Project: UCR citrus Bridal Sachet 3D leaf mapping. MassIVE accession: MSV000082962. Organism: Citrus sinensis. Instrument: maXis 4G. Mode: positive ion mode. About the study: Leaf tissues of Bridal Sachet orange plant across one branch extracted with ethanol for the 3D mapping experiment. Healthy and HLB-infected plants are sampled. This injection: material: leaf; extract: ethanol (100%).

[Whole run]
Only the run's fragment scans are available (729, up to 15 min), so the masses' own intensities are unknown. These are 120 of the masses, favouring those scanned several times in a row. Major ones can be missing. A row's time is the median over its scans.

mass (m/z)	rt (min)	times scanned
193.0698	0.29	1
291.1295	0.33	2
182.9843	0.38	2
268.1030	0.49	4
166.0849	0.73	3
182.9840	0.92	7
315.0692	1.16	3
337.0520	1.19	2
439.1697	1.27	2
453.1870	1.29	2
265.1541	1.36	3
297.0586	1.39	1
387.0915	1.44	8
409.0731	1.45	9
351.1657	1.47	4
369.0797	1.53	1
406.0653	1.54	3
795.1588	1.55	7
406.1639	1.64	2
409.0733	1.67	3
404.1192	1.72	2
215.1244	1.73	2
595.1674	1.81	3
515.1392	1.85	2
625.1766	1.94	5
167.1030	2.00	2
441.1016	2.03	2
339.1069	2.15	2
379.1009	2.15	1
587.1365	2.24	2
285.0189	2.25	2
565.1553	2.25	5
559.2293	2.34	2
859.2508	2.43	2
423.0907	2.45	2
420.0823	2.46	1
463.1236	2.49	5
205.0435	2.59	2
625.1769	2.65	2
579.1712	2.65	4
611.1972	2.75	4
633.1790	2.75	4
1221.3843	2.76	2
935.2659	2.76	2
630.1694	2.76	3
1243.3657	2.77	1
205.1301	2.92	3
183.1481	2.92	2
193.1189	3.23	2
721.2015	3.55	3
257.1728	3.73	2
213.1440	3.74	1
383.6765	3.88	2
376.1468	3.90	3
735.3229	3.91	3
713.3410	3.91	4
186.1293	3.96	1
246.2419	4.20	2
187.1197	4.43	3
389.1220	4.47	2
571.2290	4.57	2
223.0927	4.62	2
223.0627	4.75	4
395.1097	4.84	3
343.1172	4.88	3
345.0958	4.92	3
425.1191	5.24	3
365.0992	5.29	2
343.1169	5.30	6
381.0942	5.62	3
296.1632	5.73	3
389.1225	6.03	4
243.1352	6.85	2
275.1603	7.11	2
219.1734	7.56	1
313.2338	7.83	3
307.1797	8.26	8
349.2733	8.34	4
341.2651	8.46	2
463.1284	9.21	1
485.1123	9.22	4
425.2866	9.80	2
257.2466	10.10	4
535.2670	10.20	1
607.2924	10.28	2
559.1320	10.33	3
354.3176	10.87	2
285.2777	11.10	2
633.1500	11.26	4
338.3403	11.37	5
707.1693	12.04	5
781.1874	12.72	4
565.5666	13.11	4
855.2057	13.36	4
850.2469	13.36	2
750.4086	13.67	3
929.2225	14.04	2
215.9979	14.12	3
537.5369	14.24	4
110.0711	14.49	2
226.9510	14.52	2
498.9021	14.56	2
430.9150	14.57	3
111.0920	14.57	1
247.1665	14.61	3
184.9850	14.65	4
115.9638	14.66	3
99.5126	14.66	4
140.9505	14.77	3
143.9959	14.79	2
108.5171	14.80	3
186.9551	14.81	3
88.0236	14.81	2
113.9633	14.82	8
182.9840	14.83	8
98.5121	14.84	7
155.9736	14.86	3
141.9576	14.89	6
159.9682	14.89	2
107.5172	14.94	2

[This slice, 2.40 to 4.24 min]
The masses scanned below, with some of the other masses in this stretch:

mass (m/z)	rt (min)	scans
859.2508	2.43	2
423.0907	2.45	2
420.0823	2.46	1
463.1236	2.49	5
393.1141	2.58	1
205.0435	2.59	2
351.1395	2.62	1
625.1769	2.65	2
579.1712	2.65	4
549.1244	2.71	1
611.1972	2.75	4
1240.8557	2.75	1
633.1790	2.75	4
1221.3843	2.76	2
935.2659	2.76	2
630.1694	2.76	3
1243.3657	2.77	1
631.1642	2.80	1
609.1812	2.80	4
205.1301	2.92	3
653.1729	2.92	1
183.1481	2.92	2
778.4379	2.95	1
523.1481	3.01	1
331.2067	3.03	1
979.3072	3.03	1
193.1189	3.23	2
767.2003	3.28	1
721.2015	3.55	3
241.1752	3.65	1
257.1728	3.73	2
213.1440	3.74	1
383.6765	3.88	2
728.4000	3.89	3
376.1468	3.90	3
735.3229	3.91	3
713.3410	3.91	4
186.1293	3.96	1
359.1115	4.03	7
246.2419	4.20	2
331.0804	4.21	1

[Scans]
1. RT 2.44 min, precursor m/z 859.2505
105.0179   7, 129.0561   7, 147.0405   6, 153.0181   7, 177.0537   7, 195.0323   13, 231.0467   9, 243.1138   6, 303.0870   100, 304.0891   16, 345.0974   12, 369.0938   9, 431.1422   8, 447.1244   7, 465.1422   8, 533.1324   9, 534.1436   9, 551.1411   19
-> C37H47O23+; most likely C37H46O23 as [M+H]+. No structure assigned. Estimated probability 0.85.
Peaks:
  105.0179: C3H5O4+
  153.0181: C7H5O4+
  177.0537: C10H9O3+
  243.1138: C19H15+
  303.0870: C16H15O6+
  345.0974: C18H17O7+
  369.0938: C20H17O7+
  533.1324: C18H29O18+

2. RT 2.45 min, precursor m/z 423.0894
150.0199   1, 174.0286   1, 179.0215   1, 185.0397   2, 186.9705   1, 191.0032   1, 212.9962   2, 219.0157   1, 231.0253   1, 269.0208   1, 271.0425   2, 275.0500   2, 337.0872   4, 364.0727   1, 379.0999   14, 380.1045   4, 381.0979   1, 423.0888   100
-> Tentative composition C17H20NaO11+. Estimated probability 0.58.
Peaks:
  231.0253: C10H8NaO5+ loss of C7H12O6
  275.0500: C12H12NaO6+ loss of C5H8O5
  337.0872: C14H18NaO8+ loss of C3H2O3
  379.0999: C16H20NaO9+ loss of CO2
  423.0888: C17H20NaO11+ precursor

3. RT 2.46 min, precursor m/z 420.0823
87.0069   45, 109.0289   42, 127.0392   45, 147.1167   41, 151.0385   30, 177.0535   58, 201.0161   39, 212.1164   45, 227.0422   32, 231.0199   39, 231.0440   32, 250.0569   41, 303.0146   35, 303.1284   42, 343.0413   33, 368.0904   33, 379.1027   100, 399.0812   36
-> Ranked ion formulas (unconfirmed): C19H21F2KNO3S+, score 0.78. If right, neutral C19H21F2NO3S, [M+K]+.

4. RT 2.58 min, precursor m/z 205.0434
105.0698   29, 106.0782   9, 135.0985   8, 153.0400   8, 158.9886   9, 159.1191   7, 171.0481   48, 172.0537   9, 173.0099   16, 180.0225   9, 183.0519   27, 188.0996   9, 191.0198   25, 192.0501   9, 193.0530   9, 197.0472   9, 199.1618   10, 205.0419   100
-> No annotation.

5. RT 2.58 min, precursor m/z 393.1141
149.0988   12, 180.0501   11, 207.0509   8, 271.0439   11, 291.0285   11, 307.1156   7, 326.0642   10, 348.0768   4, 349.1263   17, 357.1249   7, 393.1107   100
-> Ion formula C17H22NaO9+; adduct and structure open. Another ion of the same compound would help confirm this.

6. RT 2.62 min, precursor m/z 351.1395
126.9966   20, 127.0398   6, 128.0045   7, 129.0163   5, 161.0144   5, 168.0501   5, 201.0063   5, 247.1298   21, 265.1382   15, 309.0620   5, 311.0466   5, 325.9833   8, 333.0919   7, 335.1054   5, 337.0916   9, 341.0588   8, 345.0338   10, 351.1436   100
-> Tentative composition C16H24NaO7+. A better scan would help confirm this.

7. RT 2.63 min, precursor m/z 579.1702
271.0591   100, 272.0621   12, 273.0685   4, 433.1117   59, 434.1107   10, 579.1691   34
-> Tentatively Isorhoifolin, CC1OC(OCC2OC(Oc3cc(O)c4c(=O)cc(-c5ccc(O)cc5)oc4c3)C(O)C(O)C2O)C(O)C(O)C1O or a related isomer (C27H30O14, [M+H]+). Estimated probability 0.68.
Peaks:
  271.0591: C15H11O5+
  433.1117: C21H21O10+ loss of C6H10O4
  579.1691: C27H31O14+ precursor

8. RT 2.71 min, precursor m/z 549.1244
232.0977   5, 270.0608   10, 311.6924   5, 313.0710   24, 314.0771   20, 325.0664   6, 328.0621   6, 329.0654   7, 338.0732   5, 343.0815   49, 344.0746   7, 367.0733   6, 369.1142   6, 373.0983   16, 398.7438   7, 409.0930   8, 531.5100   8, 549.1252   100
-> Tentative composition C25H25O14+. Estimated probability 0.80.
Peaks:
  313.0710: C17H13O6+
  325.0664: C18H13O6+
  329.0654: C17H13O7+
  343.0815: C18H15O7+
  549.1252: C25H25O14+ precursor

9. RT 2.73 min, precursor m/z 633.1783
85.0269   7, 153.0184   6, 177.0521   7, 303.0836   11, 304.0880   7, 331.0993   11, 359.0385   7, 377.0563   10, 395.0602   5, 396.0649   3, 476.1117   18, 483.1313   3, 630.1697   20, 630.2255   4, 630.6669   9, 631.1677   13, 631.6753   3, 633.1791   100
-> Tentative composition C28H34NaO15+. Estimated probability 0.80.
Peaks:
  153.0184: C7H5O4+
  177.0521: C8H10NaO3+
  377.0563: C10H17O15+
  633.1791: C28H34NaO15+ precursor

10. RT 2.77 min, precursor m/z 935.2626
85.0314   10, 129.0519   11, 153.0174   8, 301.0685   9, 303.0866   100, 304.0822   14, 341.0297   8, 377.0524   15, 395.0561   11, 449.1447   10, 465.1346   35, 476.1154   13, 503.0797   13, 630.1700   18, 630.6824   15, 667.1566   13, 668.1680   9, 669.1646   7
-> Tentative composition C39H51O26+. Estimated probability 0.55.
Peaks:
  153.0174: C7H5O4+
  301.0685: C16H13O6+
  303.0866: C16H15O6+
  341.0297: C17H9O8+
  503.0797: C23H19O13+
  667.1566: C22H35O23+

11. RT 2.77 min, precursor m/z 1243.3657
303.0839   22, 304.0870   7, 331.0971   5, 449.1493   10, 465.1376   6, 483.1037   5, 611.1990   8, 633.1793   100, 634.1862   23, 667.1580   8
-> Ion formula C56H68NaO30+; adduct and structure open. Much of the strong signal is not assigned to this ion.

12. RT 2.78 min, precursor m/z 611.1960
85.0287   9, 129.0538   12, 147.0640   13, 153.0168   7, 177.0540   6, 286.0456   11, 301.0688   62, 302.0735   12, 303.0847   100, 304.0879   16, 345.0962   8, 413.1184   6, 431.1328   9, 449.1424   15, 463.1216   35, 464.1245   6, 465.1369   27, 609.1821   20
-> Tentatively Hesperidin, COc1ccc(C2CC(=O)c3c(O)cc(OC4OC(COC5OC(C)C(O)C(O)C5O)C(O)C(O)C4O)cc3O2)cc1O or a related isomer (C28H34O15, [M+H]+). Estimated probability 0.66. Likely class: Flavonoids.
Peaks:
  85.0287: C4H5O2+
  129.0538: C6H9O3+
  147.0640: C6H11O4+
  153.0168: C7H5O4+
  177.0540: C10H9O3+
  301.0688: C16H13O6+
  303.0847: C16H15O6+
  345.0962: C18H17O7+
  413.1184: C22H21O8+ loss of C6H14O7
  431.1328: C22H23O9+ loss of C6H12O6
  449.1424: C22H25O10+ loss of C6H10O5
  463.1216: C22H23O11+ loss of C6H12O4
  465.1369: C22H25O11+ loss of C6H10O4

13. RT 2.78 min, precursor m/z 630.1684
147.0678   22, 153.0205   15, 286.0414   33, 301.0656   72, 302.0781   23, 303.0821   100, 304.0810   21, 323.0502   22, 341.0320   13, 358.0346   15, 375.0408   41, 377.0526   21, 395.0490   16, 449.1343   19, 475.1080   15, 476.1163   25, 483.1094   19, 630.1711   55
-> Ranked ion formulas (unconfirmed): C26H32NO17+, score 0.27.

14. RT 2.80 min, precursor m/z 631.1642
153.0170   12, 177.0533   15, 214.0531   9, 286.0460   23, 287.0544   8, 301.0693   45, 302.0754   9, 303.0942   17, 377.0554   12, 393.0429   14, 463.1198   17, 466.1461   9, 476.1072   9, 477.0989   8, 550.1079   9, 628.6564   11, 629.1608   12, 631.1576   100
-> Tentatively Diosmin, COc1ccc(-c2cc(=O)c3c(O)cc(OC4OC(COC5OC(C)C(O)C(O)C5O)C(O)C(O)C4O)cc3o2)cc1O or a related isomer (C28H32O15, [M+Na]+). A better scan would help confirm this. Estimated probability 0.52.
Peaks:
  153.0170: C7H5O4+
  287.0544: C15H11O6+
  631.1576: C28H32NaO15+ precursor
Candidates for C28H32O15 [M+Na]+, with the chance of each:
  Diosmin, COc1ccc(-c2cc(=O)c3c(O)cc(OC4OC(COC5OC(C)C(O)C(O)C5O)C(O)C(O)C4O)cc3o2)cc1O: 5%
  4',5,7-trihydroxy-3-methoxyflavone-7-O-rutinoside, COc1c(-c2ccc(O)cc2)oc2cc(OC3OC(COC4OC(C)C(O)C(O)C4O)C(O)C(O)C3O)cc(O)c2c1=O: 3%
  COc1ccc(-c2cc(=O)c3c(O)cc(OC4OC(COC5OC(C)C(O)C(O)C5O)C(O)C(O)C4O)c(O)c3o2)cc1: 3%
  none of these: 89%

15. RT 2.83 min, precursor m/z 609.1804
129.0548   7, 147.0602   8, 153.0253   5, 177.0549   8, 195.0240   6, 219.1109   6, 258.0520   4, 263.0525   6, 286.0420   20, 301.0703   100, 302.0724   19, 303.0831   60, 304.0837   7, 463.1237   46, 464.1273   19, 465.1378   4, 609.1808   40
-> Appears at about the same time as scan 14, and the two masses fit one molecule, C28H32O15, as [M+Na]+ there and [M+H]+ here. Tentatively Diosmin, COc1ccc(-c2cc(=O)c3c(O)cc(OC4OC(COC5OC(C)C(O)C(O)C5O)C(O)C(O)C4O)cc3o2)cc1O or a related isomer (C28H32O15, [M+H]+). Estimated probability 0.67. Likely class: Flavonoids.
Peaks:
  129.0548: C6H9O3+
  177.0549: C10H9O3+
  263.0525: C13H11O6+
  301.0703: C16H13O6+
  303.0831: C16H15O6+
  463.1237: C22H23O11+ loss of C6H10O4
  465.1378: C22H25O11+ loss of C6H8O4
  609.1808: C28H33O15+ precursor

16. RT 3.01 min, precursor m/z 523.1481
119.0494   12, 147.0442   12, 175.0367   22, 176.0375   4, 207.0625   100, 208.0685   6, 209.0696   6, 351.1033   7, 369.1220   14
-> C24H27O13+; most likely C24H26O13 as [M+H]+. No structure assigned. Estimated probability 0.90. Likely class: Organooxygen compounds. A better scan would help confirm this.
Peaks:
  119.0494: C8H7O+
  147.0442: C9H7O2+
  175.0367: C10H7O3+
  207.0625: C11H11O4+
  351.1033: C17H19O8+ loss of C7H8O5

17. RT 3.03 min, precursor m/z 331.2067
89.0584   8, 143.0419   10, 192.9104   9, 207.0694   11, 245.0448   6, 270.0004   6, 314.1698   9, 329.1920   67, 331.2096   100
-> Tentative composition C15H32NaO6+. Another ion of the same compound would help confirm this.

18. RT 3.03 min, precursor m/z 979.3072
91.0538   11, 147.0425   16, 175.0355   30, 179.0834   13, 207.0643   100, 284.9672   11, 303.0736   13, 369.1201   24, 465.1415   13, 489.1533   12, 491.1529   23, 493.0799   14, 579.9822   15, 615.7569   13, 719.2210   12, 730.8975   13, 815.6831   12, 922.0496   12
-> Tentative composition C45H55O24+. Estimated probability 0.55.
Peaks:
  91.0538: C7H7+
  147.0425: C9H7O2+
  179.0834: C14H11+
  207.0643: C11H11O4+
  369.1201: C17H21O9+
  489.1533: C28H25O8+
  491.1529: C24H27O11+

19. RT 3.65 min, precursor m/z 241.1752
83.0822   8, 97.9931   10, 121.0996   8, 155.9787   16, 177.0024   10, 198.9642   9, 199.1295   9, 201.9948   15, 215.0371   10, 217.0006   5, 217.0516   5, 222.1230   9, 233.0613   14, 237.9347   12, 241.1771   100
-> Ion formula C12H26NaO3+; adduct and structure open. Another ion of the same compound would help confirm this.

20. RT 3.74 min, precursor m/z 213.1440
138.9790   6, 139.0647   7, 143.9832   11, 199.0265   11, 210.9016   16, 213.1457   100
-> Tentative composition C10H22NaO3+. Another ion of the same compound would help confirm this.

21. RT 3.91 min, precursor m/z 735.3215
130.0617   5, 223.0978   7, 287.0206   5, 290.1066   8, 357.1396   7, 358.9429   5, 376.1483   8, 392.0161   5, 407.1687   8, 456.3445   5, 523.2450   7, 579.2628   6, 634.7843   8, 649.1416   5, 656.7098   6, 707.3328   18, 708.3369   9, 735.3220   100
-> Tentative composition C37H44N8NaO7+. A better scan would help confirm this. Estimated probability 0.81.

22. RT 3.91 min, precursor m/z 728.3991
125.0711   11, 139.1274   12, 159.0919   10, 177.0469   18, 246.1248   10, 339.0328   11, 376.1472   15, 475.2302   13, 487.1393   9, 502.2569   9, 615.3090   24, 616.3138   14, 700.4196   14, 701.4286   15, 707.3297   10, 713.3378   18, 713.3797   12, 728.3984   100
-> Tentative composition C36H54N7O9+. A better scan would help confirm this. Estimated probability 0.72.
Peaks:
  125.0711: C6H9N2O+
  159.0919: C10H11N2+
  615.3090: C30H43N6O8+ loss of C6H11NO
  616.3138: C34H42N5O6+
  728.3984: C36H54N7O9+ precursor
Candidates for C36H53N7O9 [M+H]+, with the chance of each:
  CC(C)CC1NC(=O)C(Cc2ccc(O)cc2)NC(=O)CNC(=O)C(CO)NC(=O)C2CCCN2C(=O)C2CCCN2C(=O)C(CC(C)C)NC1=O: 25%
  none of these: 75%

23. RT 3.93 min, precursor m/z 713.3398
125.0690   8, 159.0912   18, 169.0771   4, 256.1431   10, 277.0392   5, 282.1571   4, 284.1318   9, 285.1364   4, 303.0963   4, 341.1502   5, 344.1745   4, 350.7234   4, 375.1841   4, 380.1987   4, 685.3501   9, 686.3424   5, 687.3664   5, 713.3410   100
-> C37H45N8O7+; most likely C37H44N8O7 as [M+H]+. No structure assigned. Estimated probability 0.93. Likely class: Carboxylic acids and derivatives. A better scan would help confirm this.
Peaks:
  159.0912: C10H11N2+
  169.0771: C11H9N2+
  256.1431: C15H18N3O+
  344.1745: C22H22N3O+
  713.3410: C37H45N8O7+ precursor
Candidates for C37H44N8O7 [M+H]+, with the chance of each:
  CC1NC(=O)CNC(=O)CNC(=O)C(Cc2ccccc2)NC(=O)C(Cc2c[nH]c3ccccc23)NC(=O)C2CCCN2C(=O)C2CCCN2C1=O (in silico): 19%
  none of these: 81%

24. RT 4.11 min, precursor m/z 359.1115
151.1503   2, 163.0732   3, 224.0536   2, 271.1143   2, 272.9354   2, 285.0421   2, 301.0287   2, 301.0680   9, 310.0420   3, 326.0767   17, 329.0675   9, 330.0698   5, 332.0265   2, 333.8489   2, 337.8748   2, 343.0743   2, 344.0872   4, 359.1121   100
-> C19H19O7+; most likely C19H18O7 as [M+H]+. No structure assigned. Estimated probability 0.88. Likely class: Flavonoids.
Peaks:
  163.0732: C10H11O2+ loss of C9H8O5
  301.0680: C16H13O6+ loss of C3H6O
  329.0675: C17H13O7+ loss of C2H6
  359.1121: C19H19O7+ precursor

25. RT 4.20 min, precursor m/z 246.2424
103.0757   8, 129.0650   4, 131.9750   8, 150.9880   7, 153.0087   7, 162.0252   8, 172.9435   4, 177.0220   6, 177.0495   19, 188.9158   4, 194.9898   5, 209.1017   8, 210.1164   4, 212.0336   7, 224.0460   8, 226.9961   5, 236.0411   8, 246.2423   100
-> Tentative composition C14H32NO2+. A better scan would help confirm this.

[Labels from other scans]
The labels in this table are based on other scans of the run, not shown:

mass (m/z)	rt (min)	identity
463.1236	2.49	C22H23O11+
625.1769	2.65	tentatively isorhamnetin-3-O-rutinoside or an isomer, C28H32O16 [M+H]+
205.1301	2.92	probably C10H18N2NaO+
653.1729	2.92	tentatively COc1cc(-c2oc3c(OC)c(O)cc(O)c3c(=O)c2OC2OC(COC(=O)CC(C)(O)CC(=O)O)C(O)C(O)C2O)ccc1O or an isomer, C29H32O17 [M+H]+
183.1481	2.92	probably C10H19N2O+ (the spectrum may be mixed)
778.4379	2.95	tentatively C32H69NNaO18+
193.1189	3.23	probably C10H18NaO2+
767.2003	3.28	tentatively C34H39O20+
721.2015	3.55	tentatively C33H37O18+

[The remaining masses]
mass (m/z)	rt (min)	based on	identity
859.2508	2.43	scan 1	probably C37H46O23 [M+H]+
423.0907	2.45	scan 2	tentatively C17H20NaO11+
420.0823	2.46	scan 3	no label
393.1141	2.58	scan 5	probably C17H22NaO9+
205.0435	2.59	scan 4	no label
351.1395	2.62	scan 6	tentatively C16H24NaO7+
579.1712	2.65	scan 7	tentatively Isorhoifolin or an isomer, C27H30O14 [M+H]+
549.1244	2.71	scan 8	tentatively C25H25O14+
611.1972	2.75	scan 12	tentatively Hesperidin or an isomer, C28H34O15 [M+H]+
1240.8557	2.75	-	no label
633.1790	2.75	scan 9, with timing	probably [M+Na]+ of the molecule that gives 611.1972 (tentatively Hesperidin or an isomer)
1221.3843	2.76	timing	probably [2M+H]+ of the molecule that gives 611.1972 (tentatively Hesperidin or an isomer)
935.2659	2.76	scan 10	tentatively C39H51O26+
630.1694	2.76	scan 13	no label
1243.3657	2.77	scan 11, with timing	probably [2M+Na]+ of the molecule that gives 611.1972 (tentatively Hesperidin or an isomer)
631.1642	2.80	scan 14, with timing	probably [M+Na]+ of the molecule that gives 609.1812 (tentatively Diosmin or an isomer)
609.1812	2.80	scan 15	tentatively Diosmin or an isomer, C28H32O15 [M+H]+
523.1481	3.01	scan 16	probably C24H26O13 [M+H]+
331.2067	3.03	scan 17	tentatively C15H32NaO6+
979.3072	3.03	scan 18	tentatively C45H55O24+
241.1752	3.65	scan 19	probably C12H26NaO3+
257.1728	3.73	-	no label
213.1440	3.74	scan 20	tentatively C10H22NaO3+
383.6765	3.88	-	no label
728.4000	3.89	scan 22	tentatively C36H54N7O9+
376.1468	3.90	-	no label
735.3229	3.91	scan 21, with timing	probably [M+Na]+ of the molecule that gives 713.3410 (C37H44N8O7)
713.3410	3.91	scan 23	probably C37H44N8O7 [M+H]+
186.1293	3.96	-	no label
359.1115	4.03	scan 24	probably C19H18O7 [M+H]+
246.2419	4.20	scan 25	tentatively C14H32NO2+
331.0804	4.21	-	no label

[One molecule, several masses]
- At 2.75 min, 4 masses probably come from one molecule, tentatively Hesperidin or an isomer (C28H34O15): 611.1972 [M+H]+, 633.1790 [M+Na]+, 1221.3843 [2M+H]+ and 1243.3657 [2M+Na]+.
- At 2.80 min, 2 masses probably come from one molecule, tentatively Diosmin or an isomer (C28H32O15): 609.1812 [M+H]+ and 631.1642 [M+Na]+.
- At 3.91 min, 2 masses probably come from one molecule, C37H44N8O7: 713.3410 [M+H]+ and 735.3229 [M+Na]+.